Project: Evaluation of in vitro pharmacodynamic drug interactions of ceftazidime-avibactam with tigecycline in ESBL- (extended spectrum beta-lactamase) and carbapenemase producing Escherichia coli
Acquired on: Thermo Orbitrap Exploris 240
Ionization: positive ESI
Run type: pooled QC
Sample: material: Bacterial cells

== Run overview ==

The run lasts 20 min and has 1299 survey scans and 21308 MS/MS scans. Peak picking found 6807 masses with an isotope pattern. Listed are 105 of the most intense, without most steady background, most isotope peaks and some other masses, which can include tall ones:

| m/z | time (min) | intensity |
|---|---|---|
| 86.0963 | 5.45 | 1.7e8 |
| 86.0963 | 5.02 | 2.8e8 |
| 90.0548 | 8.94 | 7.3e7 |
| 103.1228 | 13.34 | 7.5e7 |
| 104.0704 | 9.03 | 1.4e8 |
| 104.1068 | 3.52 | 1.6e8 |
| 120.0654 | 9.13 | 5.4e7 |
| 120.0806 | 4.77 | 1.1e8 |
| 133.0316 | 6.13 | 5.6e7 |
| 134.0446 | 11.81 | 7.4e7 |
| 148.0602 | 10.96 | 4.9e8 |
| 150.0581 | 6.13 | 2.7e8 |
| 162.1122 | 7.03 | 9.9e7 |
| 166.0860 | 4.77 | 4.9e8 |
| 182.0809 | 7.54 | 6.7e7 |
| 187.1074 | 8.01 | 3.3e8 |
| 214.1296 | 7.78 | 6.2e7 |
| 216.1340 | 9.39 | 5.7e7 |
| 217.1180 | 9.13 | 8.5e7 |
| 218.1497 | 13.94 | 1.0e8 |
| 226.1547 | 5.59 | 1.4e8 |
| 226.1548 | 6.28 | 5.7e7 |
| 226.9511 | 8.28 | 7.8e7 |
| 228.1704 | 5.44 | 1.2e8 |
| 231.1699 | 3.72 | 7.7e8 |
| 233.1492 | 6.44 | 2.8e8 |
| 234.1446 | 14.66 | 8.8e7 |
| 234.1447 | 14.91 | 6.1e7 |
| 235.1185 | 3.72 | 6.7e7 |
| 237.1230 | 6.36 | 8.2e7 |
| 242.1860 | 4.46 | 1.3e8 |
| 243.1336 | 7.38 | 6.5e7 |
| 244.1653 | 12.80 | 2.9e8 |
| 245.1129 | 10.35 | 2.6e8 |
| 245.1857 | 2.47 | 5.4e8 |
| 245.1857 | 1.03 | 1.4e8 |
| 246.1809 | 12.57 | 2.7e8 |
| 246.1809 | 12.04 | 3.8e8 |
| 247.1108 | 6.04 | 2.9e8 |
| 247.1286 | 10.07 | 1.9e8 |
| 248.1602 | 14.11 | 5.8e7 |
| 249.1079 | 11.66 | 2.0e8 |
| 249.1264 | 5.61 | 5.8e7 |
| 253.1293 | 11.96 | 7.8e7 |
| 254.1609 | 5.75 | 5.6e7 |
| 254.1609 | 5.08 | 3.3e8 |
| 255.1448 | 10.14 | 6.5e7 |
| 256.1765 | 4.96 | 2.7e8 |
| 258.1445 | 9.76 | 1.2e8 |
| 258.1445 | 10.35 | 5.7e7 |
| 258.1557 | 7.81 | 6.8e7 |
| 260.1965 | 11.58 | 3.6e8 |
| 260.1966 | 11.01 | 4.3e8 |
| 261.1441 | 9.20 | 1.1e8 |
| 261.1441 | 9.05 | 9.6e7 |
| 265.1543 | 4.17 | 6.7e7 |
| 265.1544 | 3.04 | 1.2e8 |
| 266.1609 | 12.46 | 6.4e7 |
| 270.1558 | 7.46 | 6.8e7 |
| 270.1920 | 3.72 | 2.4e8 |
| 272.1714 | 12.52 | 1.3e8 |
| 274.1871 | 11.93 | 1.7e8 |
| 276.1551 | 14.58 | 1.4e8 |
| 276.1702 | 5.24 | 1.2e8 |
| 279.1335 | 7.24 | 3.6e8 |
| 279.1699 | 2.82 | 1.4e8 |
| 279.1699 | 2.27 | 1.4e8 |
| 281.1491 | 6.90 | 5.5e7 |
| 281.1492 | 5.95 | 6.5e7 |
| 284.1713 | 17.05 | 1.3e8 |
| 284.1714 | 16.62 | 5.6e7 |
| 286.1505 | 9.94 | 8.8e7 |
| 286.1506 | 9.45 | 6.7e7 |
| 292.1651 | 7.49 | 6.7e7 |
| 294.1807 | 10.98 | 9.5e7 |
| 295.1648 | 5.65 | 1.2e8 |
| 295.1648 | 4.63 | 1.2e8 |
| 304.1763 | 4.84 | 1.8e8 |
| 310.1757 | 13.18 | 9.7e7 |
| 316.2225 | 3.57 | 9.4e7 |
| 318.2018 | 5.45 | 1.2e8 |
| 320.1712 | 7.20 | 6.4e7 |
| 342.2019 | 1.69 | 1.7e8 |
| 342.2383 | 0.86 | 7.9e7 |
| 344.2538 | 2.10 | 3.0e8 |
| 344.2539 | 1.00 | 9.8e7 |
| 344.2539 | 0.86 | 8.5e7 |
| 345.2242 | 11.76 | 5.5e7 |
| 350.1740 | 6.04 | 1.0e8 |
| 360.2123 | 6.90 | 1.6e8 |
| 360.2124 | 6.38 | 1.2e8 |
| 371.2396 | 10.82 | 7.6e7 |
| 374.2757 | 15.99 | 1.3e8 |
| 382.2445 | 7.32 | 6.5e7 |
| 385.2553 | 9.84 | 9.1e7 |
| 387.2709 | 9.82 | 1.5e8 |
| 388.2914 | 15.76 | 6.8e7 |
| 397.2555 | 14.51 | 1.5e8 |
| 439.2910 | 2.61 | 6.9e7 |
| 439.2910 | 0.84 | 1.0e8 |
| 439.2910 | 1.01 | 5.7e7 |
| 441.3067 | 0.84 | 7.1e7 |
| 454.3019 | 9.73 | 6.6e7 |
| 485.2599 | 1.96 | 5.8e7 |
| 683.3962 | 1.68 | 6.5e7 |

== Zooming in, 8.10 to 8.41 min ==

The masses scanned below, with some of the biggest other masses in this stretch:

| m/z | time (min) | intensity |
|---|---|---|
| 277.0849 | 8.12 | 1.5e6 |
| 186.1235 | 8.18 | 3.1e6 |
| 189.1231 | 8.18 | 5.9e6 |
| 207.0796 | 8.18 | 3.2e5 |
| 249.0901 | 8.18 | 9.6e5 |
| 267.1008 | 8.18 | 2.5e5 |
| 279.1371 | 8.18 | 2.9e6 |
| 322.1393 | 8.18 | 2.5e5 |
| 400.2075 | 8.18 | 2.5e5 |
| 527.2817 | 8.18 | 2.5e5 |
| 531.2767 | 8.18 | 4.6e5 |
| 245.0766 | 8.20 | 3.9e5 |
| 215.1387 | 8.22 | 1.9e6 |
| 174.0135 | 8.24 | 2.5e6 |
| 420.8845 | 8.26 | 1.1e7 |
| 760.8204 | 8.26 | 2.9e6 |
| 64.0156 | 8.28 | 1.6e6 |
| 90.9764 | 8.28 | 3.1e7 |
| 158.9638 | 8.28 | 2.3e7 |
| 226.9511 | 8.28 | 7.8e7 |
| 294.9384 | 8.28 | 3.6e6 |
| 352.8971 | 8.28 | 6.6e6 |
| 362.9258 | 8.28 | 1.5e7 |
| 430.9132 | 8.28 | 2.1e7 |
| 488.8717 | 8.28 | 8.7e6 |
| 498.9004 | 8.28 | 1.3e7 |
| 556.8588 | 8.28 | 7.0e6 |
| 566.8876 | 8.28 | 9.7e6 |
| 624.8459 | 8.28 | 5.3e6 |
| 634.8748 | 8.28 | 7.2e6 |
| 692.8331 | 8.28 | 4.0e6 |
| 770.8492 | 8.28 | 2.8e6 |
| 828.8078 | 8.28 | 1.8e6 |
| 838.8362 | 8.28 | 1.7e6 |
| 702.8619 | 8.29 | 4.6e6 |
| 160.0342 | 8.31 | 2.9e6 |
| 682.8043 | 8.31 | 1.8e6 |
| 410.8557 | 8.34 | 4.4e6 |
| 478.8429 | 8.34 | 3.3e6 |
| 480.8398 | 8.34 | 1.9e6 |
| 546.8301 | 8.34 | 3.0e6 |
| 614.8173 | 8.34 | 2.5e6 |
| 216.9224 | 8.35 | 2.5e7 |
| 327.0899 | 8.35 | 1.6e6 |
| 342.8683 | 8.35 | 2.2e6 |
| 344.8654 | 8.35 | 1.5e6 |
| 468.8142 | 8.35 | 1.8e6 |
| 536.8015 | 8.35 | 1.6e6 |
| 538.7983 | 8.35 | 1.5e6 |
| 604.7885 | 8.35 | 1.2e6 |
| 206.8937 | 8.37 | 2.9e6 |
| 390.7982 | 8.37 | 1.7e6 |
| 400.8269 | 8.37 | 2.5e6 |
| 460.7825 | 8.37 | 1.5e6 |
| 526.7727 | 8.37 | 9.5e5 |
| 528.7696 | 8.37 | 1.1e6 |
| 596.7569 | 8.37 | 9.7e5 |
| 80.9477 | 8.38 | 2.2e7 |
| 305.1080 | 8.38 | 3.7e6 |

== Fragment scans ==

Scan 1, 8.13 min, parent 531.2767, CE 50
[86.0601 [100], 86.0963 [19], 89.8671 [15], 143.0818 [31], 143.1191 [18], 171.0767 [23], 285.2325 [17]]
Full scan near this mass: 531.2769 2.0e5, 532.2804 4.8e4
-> The ion is C22H39N6O9+. Likely class: Carboxylic acids and derivatives. This scan alone may not settle the call.
Fragment ions: m/z 86.0601 C4H8NO+; m/z 86.0963 C5H12N+; m/z 143.0818 C6H11N2O2+; m/z 171.0767 C7H11N2O3+; m/z 285.2325 C19H29N2+

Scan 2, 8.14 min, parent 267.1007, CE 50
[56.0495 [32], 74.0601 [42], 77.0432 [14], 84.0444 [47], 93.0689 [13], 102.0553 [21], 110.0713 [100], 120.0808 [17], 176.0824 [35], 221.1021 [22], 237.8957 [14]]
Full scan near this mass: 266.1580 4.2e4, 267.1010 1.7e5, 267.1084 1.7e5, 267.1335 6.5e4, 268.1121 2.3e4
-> Best ion formula, uncertain: C9H19N2O5S+. Another ion of the same compound would help confirm this. The spectrum may be mixed.

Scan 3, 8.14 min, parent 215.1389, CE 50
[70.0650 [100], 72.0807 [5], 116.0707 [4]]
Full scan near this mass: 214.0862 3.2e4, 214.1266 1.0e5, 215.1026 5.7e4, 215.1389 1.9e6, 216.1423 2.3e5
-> Likely H-Pro-Val-OH, CC(C)C(NC(=O)C1CCCN1)C(=O)O or a close isomer (C10H18N2O3, [M+H]+). Likely class: Carboxylic acids and derivatives.
Fragment ions: m/z 70.0650 C4H8N+; m/z 72.0807 C4H10N+; m/z 116.0707 C5H10NO2+

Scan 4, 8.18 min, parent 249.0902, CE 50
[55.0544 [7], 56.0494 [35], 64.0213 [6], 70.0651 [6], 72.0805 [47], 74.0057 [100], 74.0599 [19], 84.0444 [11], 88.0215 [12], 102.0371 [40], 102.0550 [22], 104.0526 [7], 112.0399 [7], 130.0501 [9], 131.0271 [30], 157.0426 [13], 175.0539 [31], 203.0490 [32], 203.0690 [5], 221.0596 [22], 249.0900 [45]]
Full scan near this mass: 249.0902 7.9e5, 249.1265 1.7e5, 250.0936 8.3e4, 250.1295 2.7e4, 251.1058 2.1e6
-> Best ion formula, uncertain: C9H17N2O4S+.
Fragment ions: m/z 55.0544 C4H7+; m/z 56.0494 C3H6N+; m/z 64.0213 CH6NS+; m/z 70.0651 C4H8N+; m/z 72.0805 C4H10N+; m/z 74.0057 C2H4NS+; m/z 74.0599 C3H8NO+; m/z 84.0444 C4H6NO+; m/z 88.0215 C3H6NS+; m/z 102.0371 C4H8NS+; m/z 102.0550 C4H8NO2+; m/z 104.0526 C4H10NS+; m/z 112.0399 C5H6NO2+; m/z 130.0501 C5H8NO3+; m/z 131.0271 C4H7N2OS+; m/z 157.0426 C6H9N2OS+; m/z 175.0539 C6H11N2O2S+; m/z 203.0490 C7H11N2O3S+; m/z 221.0596 C7H13N2O4S+; m/z 249.0900 precursor

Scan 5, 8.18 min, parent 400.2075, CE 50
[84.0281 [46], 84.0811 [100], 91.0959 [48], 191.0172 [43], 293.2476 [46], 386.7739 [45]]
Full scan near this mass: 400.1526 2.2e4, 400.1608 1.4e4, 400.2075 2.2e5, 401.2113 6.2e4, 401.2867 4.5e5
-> Best ion formula, uncertain: C18H30N3O7+. Another ion of the same compound would help confirm this.

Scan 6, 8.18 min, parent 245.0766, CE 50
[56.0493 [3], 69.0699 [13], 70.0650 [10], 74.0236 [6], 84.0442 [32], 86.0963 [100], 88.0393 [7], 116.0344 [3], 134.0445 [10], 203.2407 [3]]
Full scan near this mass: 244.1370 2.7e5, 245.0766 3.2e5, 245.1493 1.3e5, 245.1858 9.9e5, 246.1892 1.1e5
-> Likely formula C9H12N2O6 ([M+H]+, ion C9H13N2O6+). The spectrum may be mixed.

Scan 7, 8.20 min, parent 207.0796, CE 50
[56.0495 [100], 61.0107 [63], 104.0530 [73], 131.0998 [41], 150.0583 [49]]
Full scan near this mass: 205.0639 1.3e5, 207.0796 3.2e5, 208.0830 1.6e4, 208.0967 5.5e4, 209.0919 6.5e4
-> Likely formula C7H14N2O3S ([M+H]+, ion C7H15N2O3S+). Likely class: Carboxylic acids and derivatives.
Fragment ions: m/z 56.0495 C3H6N+; m/z 61.0107 C2H5S+; m/z 104.0530 C4H10NS+; m/z 150.0583 C5H12NO2S+
Ranked candidates for C7H14N2O3S [M+H]+: Methionylglycine, CSCCC(N)C(=O)NCC(=O)O 0.38; Glycylmethionine, CSCCC(NC(=O)CN)C(=O)O 0.19; 2-(methylcarbamoylamino)-4-methylsulfanylbutanoic acid, CNC(=O)NC(CCSC)C(=O)O 0.04; none of these 0.39

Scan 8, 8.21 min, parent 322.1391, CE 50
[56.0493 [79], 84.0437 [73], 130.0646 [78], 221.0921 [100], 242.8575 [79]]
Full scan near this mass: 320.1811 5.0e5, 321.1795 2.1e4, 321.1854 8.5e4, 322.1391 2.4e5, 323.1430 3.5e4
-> Best ion formula, uncertain: C15H20N3O5+.
Fragment ions: m/z 56.0493 C3H6N+; m/z 84.0437 C4H6NO+; m/z 130.0646 C9H8N+; m/z 221.0921 C11H13N2O3+
Ranked candidates for C15H16N2O5 [M+NH4]+: Indole-3-acetyl-L-glutamic acid, O=C(O)CCC(NC(=O)Cc1c[nH]c2ccccc12)C(=O)O 0.29; none of these 0.71

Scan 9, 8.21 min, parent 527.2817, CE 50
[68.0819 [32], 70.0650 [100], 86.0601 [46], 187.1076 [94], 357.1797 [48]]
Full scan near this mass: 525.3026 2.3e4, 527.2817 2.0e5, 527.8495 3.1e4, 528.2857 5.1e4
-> Likely formula C23H38N6O8 ([M+H]+, ion C23H39N6O8+). This scan alone may not settle the call.
Fragment ions: m/z 70.0650 C4H8N+; m/z 86.0601 C4H8NO+; m/z 187.1076 C8H15N2O3+; m/z 357.1797 C20H25N2O4+

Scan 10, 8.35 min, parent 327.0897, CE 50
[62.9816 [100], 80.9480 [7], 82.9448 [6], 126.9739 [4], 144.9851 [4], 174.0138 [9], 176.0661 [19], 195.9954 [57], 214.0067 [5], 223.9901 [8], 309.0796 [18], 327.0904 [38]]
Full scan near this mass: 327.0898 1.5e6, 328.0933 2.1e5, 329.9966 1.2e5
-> Best ion formula, uncertain: C12H21N2NaO3PS+. Another ion of the same compound would help confirm this.

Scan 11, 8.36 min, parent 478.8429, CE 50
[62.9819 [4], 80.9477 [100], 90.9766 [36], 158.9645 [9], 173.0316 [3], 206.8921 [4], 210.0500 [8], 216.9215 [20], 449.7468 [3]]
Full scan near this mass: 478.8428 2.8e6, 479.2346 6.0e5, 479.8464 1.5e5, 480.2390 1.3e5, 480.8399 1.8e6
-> Reads as inorganic or metal-containing ion.

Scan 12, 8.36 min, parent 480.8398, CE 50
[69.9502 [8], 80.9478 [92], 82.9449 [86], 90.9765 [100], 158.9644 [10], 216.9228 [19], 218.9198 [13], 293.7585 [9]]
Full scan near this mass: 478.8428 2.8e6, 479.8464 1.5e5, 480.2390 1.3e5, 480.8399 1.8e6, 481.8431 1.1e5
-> Reads as inorganic or metal-containing ion.

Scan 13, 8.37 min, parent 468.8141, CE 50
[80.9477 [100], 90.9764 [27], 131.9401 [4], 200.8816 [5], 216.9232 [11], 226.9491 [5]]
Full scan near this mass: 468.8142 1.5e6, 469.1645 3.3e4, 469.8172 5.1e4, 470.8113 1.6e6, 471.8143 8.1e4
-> Reads as inorganic or metal-containing ion.

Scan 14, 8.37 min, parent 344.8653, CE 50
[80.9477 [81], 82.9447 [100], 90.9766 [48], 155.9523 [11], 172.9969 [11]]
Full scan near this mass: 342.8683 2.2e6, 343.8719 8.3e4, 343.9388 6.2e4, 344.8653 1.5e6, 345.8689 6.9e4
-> Reads as inorganic or metal-containing ion.

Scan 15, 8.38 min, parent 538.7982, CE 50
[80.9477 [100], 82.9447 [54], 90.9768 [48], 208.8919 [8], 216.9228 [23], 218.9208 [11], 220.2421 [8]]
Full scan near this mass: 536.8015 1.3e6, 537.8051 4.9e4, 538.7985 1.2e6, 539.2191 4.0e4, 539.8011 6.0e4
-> Reads as inorganic or metal-containing ion.

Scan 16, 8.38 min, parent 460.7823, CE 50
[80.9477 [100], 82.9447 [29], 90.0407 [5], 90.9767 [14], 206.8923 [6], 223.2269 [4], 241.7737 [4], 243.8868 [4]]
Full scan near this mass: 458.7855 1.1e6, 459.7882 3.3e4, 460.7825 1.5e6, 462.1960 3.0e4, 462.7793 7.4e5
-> Reads as inorganic or metal-containing ion. This scan alone may not settle the call.

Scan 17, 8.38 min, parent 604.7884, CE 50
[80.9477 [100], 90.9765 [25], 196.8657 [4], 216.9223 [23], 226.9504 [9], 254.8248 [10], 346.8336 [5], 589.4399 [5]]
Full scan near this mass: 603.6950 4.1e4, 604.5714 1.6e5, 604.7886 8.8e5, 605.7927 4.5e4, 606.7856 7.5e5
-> Reads as inorganic or metal-containing ion.

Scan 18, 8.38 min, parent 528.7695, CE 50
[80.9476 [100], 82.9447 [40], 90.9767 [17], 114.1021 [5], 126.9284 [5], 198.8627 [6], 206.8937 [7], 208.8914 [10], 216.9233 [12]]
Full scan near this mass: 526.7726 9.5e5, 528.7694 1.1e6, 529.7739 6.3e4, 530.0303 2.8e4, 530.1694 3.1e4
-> Reads as inorganic or metal-containing ion.

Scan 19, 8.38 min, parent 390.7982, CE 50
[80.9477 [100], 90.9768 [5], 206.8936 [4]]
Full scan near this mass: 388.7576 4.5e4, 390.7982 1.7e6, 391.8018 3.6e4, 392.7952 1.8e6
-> Reads as inorganic or metal-containing ion.

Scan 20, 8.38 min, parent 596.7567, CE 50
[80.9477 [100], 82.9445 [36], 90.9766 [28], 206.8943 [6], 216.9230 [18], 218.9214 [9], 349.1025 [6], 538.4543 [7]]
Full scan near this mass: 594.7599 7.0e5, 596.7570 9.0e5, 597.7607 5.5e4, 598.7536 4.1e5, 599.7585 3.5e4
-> Reads as inorganic or metal-containing ion.

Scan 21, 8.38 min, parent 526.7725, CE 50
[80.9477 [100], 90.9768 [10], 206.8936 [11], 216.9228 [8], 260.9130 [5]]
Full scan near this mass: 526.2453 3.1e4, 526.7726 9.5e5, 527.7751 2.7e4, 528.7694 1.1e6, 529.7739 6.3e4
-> Reads as inorganic or metal-containing ion.

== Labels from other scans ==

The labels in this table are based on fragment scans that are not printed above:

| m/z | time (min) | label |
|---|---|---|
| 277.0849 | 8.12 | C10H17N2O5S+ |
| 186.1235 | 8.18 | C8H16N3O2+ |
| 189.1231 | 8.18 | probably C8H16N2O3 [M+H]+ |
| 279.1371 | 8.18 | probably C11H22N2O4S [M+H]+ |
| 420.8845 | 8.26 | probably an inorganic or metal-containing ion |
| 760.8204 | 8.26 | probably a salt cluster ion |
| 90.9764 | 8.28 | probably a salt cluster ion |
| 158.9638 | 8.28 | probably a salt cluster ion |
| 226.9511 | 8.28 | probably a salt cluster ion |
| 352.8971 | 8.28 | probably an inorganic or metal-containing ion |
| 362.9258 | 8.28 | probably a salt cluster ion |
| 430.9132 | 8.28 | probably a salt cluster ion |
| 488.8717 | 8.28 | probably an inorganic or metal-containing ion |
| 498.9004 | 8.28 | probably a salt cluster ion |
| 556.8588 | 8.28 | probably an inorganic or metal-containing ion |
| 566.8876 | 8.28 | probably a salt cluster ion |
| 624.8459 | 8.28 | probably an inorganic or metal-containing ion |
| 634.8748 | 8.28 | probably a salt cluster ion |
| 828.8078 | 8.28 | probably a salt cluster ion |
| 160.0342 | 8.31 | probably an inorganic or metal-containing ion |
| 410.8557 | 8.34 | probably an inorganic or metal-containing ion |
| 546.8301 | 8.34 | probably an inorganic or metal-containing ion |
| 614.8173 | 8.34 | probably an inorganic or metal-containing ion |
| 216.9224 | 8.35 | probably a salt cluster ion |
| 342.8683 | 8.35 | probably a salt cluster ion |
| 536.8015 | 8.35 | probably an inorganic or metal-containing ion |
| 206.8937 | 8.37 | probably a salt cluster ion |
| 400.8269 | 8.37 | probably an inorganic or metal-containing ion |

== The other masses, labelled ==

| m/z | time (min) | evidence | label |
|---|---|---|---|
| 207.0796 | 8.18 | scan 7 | probably C7H14N2O3S [M+H]+ |
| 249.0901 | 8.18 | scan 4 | tentatively C9H17N2O4S+ |
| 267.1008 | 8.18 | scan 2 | tentatively C9H19N2O5S+ (the spectrum may be mixed) |
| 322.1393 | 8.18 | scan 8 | tentatively C15H20N3O5+ |
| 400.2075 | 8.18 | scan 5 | tentatively C18H30N3O7+ |
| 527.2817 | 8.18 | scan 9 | probably C23H38N6O8 [M+H]+ |
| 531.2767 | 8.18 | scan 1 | probably C22H39N6O9+ |
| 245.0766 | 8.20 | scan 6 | probably C9H12N2O6 [M+H]+ (the spectrum may be mixed) |
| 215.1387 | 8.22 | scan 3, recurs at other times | likely H-Pro-Val-OH or an isomer, C10H18N2O3 [M+H]+ (perhaps background, or a peak's tail) |
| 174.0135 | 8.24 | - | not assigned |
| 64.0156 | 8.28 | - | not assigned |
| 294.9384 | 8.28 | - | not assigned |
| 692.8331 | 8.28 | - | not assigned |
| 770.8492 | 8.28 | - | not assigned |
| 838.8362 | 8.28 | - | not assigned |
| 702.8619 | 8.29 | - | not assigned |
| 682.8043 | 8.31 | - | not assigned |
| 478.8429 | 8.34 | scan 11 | probably an inorganic or metal-containing ion |
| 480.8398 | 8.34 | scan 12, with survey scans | probably an isotope peak of 478.8429 |
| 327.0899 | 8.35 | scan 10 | tentatively C12H21N2NaO3PS+ |
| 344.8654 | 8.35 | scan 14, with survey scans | probably an isotope peak of 342.8683 |
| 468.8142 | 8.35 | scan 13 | probably an inorganic or metal-containing ion |
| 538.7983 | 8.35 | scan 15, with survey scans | probably an isotope peak of 536.8015 |
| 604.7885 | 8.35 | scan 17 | probably an inorganic or metal-containing ion |
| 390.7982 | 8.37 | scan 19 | probably an inorganic or metal-containing ion |
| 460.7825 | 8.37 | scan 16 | probably an inorganic or metal-containing ion |
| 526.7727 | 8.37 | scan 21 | probably an inorganic or metal-containing ion |
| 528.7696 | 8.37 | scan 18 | probably an inorganic or metal-containing ion |
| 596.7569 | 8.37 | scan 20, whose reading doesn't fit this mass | not assigned |
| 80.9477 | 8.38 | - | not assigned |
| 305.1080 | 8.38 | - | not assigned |